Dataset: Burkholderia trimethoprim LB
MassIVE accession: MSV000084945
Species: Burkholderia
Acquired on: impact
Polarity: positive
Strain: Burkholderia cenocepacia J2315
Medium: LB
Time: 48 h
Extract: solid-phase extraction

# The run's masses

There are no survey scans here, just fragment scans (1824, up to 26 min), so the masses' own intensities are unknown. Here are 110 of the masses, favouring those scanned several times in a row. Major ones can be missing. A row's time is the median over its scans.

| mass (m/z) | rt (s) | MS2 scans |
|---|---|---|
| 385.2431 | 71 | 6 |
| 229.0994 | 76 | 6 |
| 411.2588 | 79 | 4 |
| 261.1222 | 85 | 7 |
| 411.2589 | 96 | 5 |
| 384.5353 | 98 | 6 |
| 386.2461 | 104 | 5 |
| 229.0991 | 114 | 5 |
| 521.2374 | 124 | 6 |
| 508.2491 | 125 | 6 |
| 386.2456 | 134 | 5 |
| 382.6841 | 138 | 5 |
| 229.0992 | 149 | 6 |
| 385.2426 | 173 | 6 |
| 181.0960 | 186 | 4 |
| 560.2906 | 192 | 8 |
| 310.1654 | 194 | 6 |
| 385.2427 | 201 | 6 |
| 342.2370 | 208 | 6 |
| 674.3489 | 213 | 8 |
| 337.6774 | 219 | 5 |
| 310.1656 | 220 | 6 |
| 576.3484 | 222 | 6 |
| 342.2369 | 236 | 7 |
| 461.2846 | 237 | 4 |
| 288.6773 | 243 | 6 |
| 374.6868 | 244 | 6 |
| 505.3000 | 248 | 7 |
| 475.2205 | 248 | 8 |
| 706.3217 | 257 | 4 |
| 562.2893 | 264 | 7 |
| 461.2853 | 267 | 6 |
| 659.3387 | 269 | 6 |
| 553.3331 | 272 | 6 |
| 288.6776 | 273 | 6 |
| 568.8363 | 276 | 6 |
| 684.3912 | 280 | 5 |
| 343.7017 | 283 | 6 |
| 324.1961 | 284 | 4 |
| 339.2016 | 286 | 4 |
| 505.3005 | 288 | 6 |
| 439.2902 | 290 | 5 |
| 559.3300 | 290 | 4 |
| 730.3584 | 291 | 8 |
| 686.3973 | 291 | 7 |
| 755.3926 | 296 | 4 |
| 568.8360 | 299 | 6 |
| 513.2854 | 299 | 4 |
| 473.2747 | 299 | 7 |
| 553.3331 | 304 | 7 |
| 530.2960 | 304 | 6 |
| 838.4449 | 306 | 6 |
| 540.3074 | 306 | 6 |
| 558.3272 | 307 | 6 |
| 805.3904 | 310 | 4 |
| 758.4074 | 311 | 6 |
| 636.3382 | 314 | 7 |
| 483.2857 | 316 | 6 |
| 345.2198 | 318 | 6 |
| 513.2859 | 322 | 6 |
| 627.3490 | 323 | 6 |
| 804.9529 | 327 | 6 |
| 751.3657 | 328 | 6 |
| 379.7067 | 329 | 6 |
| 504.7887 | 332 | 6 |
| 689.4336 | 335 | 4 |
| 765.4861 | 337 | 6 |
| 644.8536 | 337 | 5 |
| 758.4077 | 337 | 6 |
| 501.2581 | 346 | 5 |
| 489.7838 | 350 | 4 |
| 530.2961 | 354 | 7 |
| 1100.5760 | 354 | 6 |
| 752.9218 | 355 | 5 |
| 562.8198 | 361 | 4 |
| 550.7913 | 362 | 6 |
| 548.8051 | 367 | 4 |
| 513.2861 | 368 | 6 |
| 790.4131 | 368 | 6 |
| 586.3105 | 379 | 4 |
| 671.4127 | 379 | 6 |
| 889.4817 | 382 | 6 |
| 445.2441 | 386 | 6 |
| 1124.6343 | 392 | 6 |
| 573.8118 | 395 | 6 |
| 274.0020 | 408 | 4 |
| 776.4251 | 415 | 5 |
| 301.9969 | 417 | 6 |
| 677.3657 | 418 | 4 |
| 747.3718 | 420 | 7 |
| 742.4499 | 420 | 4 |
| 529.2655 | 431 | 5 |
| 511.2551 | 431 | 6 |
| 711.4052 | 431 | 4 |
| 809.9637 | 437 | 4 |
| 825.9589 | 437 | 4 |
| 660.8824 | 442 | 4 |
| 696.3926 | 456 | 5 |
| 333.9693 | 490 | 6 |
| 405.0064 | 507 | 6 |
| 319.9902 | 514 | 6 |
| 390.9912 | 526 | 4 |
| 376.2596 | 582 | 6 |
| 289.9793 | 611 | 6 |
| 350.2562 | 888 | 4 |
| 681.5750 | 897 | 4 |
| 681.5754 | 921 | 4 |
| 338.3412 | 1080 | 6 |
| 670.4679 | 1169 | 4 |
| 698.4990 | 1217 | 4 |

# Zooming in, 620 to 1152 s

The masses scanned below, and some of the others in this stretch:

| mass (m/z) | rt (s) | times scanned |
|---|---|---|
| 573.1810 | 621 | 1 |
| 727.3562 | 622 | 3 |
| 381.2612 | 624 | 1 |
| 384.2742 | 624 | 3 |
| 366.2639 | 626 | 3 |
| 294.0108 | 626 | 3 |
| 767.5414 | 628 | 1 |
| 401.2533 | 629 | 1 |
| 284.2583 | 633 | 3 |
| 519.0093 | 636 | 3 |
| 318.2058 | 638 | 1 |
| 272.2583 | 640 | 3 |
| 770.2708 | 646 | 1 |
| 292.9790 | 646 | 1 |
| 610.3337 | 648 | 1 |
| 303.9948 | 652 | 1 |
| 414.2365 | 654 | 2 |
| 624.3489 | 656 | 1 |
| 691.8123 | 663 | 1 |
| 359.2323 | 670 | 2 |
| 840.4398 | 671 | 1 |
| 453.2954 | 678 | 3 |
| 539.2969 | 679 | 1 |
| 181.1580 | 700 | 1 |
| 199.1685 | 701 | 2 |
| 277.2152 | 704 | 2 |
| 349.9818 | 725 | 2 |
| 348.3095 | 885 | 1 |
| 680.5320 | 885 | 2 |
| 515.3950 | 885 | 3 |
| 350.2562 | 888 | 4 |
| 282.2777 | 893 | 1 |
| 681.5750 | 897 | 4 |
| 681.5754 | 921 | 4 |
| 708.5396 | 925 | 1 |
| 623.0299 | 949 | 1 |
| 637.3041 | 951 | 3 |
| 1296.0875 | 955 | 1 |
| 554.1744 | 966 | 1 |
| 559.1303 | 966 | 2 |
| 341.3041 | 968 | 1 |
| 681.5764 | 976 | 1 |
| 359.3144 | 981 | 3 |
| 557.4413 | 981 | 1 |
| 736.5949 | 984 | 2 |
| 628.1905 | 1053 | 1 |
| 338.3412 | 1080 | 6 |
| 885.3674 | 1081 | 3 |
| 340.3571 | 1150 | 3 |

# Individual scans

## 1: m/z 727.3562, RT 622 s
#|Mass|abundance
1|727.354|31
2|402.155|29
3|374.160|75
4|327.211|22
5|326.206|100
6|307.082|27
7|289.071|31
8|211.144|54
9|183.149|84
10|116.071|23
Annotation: Small ions: 116.071 C5H10NO2+.

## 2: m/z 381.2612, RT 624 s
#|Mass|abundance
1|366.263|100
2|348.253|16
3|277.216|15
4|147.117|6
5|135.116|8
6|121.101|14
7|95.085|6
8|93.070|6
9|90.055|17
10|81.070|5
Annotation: Small ions: 90.055 C3H8NO2+, 81.070 C6H9+.

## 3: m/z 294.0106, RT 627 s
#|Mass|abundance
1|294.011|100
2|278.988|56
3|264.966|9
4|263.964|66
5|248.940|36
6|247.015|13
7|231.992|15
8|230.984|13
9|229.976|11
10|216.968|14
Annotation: Likely inorganic or metal-containing ion.

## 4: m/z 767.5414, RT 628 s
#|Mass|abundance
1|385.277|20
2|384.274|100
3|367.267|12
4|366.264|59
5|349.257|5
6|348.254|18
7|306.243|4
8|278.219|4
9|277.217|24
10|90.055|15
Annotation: Best ion formula, uncertain: C42H75N2O10+.
Fragment ions: 90.055 C3H8NO2+ | 277.217 C18H29O2+ | 348.254 C21H34NO3+ | 366.264 C21H36NO4+ | 384.274 C21H38NO5+

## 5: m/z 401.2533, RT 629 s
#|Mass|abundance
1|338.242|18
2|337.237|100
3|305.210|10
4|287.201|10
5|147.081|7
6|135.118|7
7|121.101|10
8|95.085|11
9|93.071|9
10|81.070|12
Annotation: C21H37O7+; most likely C21H36O7 as [M+H]+. No structure assigned.
Fragment ions: 81.070 C6H9+ | 93.071 C7H9+ | 95.085 C7H11+ | 121.101 C9H13+ | 135.118 C10H15+ | 147.081 C10H11O+ | 287.201 C19H27O2+ | 305.210 C19H29O3+ | 337.237 C20H33O4+ (loss of CH2O2 + H2O)

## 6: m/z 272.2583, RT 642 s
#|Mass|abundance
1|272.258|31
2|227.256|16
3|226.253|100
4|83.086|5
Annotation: [M+H]+ of C16H33NO2; a weak lead is 2-aminohexadecanoic acid, CCCCCCCCCCCCCCC(N)C(=O)O or something close to it.
Fragment ions: 83.086 C6H11+ | 226.253 C15H32N+ (loss of CH2O2) | 272.258 C16H34NO2+ (precursor)

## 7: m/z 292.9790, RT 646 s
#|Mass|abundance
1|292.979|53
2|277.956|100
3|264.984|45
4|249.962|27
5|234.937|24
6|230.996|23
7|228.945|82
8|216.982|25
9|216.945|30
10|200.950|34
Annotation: Likely inorganic or metal-containing ion.

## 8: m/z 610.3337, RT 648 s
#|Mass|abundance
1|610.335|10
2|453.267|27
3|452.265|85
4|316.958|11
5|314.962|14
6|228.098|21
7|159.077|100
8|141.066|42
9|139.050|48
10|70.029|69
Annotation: Small ions: 70.029 C3H4NO+.

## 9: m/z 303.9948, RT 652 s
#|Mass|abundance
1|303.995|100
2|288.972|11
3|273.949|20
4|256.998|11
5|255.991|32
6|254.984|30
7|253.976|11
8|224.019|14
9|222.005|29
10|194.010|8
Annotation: Formula candidates: C10H10NO6S2+, score 0.40. Precursor loses CH4S to 255.991.

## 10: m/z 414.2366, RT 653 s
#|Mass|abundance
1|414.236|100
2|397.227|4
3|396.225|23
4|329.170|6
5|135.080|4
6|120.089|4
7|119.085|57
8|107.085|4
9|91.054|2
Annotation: Formula candidates: C23H32N3O4+, score 0.72; C17H36NO10+, score 0.24. Top candidate: [M+H]+ of C23H31N3O4. Under C23H32N3O4+: assigned product ions: 396.225 C23H30N3O3+, 135.080 C9H11O+, 119.085 C9H11+, 107.085 C8H11+. Precursor loses H2O to 396.225.

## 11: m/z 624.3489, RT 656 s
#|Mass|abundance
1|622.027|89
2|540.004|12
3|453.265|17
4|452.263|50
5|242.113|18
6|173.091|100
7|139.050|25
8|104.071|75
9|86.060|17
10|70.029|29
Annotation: Small ions: 104.071 C4H10NO2+, 86.060 C4H8NO+, 70.029 C3H4NO+.

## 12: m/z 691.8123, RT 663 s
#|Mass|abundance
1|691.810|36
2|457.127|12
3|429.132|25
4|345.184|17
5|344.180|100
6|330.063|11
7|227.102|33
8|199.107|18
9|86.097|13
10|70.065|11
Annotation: Small ions: 86.097 C5H12N+, 70.065 C4H8N+.

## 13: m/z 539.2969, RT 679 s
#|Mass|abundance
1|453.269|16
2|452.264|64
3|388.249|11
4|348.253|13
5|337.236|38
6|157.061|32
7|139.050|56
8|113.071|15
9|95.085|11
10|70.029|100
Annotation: Best ion formula, uncertain: C27H43N2O9+.
Fragment ions: 70.029 C3H4NO+ | 95.085 C7H11+ | 113.071 C5H9N2O+ | 139.050 C6H7N2O2+ | 157.061 C6H9N2O3+ | 348.253 C21H34NO3+ | 388.249 C23H34NO4+ | 452.264 C24H38NO7+ (loss of C3H5NO2)

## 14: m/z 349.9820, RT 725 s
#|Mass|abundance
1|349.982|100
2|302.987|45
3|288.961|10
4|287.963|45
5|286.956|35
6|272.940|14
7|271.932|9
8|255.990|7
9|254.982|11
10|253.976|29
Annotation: Likely inorganic or metal-containing ion.

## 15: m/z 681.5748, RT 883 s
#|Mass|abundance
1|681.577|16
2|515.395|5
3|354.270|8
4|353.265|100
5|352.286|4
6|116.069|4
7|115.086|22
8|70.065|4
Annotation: [M+H]+ of C40H76N2O6; a weak lead is CCCCCCCCCCCCCC(CC(=O)NC(CCCN)C(=O)O)OC(=O)C(O)CCCCCCCCC1CC1CCCCCC or something close to it.
Ranked candidates for C40H76N2O6 [M+H]+: 0.32 CCCCCCCCCCCCCC(CC(=O)NC(CCCN)C(=O)O)OC(=O)C(O)CCCCCCCCC1CC1CCCCCC | 0.32 CCCCCCCCCCCCCC(CC(=O)NC(CCCN)C(=O)O)OC(=O)CC(O)CCCCCCCC1CC1CCCCCC | 0.36 something else
Fragment ions: 115.086 C5H11N2O+ | 681.577 C40H77N2O6+ (precursor)

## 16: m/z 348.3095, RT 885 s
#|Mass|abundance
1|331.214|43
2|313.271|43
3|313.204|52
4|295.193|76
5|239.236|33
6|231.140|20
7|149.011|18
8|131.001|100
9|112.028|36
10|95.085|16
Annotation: The ion is C19H42NO4+. Some main peaks are unassigned, so the spectrum may be mixed.

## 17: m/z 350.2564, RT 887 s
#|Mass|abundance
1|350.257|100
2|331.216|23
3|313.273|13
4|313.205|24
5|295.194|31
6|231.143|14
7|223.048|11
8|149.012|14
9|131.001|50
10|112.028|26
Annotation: No annotation.

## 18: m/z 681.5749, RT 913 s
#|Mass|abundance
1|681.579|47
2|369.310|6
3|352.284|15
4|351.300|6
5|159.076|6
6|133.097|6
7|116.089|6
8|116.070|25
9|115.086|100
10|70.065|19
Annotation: [M+H]+ of C40H76N2O6; a weak lead is CCCCCCCCCCCCCC(CC(=O)NC(CCCN)C(=O)O)OC(=O)CC(O)CCCCCCCC1CC1CCCCCC or something close to it. Likely class: Carboxylic acids and derivatives.
Fragment ions: 70.065 C4H8N+ | 115.086 C5H11N2O+ | 116.070 C5H10NO2+ | 133.097 C5H13N2O2+ | 159.076 C6H11N2O3+ | 351.300 C21H39N2O2+ | 352.284 C21H38NO3+ | 369.310 C21H41N2O3+ | 681.579 C40H77N2O6+ (precursor)

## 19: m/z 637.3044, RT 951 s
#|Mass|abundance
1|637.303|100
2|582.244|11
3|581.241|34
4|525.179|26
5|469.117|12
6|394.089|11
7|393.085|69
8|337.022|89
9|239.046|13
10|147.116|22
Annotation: Best ion formula, uncertain: C33H51O8P2+.
Ranked candidates for C33H50O8P2 [M+H]+: 0.47 CC(C)(C)c1ccc(OP2(=O)OCC3(CO2)COP(=O)(Oc2ccc(C(C)(C)C)cc2C(C)(C)C)OC3)c(C(C)(C)C)c1 | 0.53 something else
Fragment ions: 147.116 C11H15+ | 393.085 C15H23O8P2+ | 469.117 C21H27O8P2+ | 525.179 C25H35O8P2+ | 581.241 C29H43O8P2+ (loss of C4H8) | 637.303 C33H51O8P2+ (precursor)

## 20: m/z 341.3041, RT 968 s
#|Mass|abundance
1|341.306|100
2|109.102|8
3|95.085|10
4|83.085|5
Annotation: Tentatively the lipid MG O-18:2 (C21H40O3, [M+H]+).
Fragment ions: 83.085 C6H11+ | 95.085 C7H11+ | 109.102 C8H13+ | 341.306 C21H41O3+ (precursor)

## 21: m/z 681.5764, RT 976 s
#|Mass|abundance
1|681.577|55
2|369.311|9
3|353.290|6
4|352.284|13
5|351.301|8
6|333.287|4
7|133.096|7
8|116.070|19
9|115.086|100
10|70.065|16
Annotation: [M+H]+ of C40H76N2O6; a weak lead is CCCCCCCCCCCCCC(CC(=O)NC(CCCN)C(=O)O)OC(=O)CC(O)CCCCCCCC1CC1CCCCCC or something close to it. Likely class: Carboxylic acids and derivatives.
Fragment ions: 70.065 C4H8N+ | 115.086 C5H11N2O+ | 116.070 C5H10NO2+ | 133.096 C5H13N2O2+ | 352.284 C21H38NO3+ | 681.577 C40H77N2O6+ (precursor)

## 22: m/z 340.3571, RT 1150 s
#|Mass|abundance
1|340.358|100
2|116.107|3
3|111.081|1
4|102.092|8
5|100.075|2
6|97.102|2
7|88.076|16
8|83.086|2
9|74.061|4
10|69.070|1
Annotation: [M+H]+ of C22H45NO; a weak lead is Docosanamide, CCCCCCCCCCCCCCCCCCCCCC(N)=O or something close to it. Likely class: Fatty Acyls.
Fragment ions: 69.070 C5H9+ | 74.061 C3H8NO+ | 83.086 C6H11+ | 88.076 C4H10NO+ | 97.102 C7H13+ | 100.075 C5H10NO+ | 102.092 C5H12NO+ | 111.081 C7H11O+ | 116.107 C6H14NO+ | 340.358 C22H46NO+ (precursor)

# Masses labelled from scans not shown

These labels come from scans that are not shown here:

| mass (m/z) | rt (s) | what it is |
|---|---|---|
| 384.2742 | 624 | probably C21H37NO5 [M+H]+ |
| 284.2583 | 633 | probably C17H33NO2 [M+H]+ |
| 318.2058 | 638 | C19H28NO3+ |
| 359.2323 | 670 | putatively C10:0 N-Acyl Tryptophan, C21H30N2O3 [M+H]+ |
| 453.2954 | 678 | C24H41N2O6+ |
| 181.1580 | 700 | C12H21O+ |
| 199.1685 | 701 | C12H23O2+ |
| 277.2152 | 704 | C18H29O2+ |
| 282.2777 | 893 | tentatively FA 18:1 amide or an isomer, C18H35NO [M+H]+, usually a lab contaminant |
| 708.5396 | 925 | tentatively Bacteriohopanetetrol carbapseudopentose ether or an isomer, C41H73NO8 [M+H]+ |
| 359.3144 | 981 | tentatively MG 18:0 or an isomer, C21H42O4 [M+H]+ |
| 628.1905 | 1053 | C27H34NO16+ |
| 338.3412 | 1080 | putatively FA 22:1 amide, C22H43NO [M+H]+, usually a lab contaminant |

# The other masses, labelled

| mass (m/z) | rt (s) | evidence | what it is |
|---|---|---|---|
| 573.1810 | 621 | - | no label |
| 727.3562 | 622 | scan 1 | no label |
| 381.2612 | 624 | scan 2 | no label |
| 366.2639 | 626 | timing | probably [M+H-H2O]+ of the molecule that gives 384.2742 (C21H37NO5) |
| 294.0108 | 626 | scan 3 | probably an inorganic or metal-containing ion |
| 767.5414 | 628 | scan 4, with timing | probably [2M+H]+ of the molecule that gives 384.2742 (C21H37NO5) |
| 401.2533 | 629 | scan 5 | probably C21H36O7 [M+H]+ |
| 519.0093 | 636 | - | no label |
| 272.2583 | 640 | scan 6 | tentatively 2-aminohexadecanoic acid or an isomer, C16H33NO2 [M+H]+ |
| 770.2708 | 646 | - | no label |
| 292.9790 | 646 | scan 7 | probably an inorganic or metal-containing ion |
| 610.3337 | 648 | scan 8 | no label |
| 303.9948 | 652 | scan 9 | no label |
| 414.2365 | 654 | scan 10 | no label |
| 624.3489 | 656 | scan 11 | no label |
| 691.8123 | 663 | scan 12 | no label |
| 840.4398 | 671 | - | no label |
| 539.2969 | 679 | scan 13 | tentatively C27H43N2O9+ |
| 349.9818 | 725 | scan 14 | probably an inorganic or metal-containing ion |
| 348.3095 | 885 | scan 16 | probably C19H42NO4+ (the spectrum may be mixed) |
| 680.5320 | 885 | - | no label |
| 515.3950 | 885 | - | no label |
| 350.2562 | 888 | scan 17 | no label |
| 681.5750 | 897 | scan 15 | tentatively CCCCCCCCCCCCCC(CC(=O)NC(CCCN)C(=O)O)OC(=O)C(O)CCCCCCCCC1CC1CCCCCC or an isomer, C40H76N2O6 [M+H]+ |
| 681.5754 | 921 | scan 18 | tentatively CCCCCCCCCCCCCC(CC(=O)NC(CCCN)C(=O)O)OC(=O)CC(O)CCCCCCCC1CC1CCCCCC or an isomer, C40H76N2O6 [M+H]+ |
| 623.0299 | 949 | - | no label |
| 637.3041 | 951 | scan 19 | tentatively C33H51O8P2+ |
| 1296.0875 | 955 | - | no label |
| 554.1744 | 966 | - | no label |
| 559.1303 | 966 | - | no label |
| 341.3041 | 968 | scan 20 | tentatively MG O-18:2, C21H40O3 [M+H]+ |
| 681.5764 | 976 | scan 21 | tentatively CCCCCCCCCCCCCC(CC(=O)NC(CCCN)C(=O)O)OC(=O)CC(O)CCCCCCCC1CC1CCCCCC or an isomer, C40H76N2O6 [M+H]+ |
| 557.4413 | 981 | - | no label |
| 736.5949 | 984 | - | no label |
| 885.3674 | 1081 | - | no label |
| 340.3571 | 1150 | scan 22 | tentatively Docosanamide or an isomer, C22H45NO [M+H]+, usually a lab contaminant |

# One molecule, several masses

- At 624 s, 3 masses probably come from one molecule, C21H37NO5: 384.2742 [M+H]+, 366.2639 [M+H-H2O]+ and 767.5414 [2M+H]+.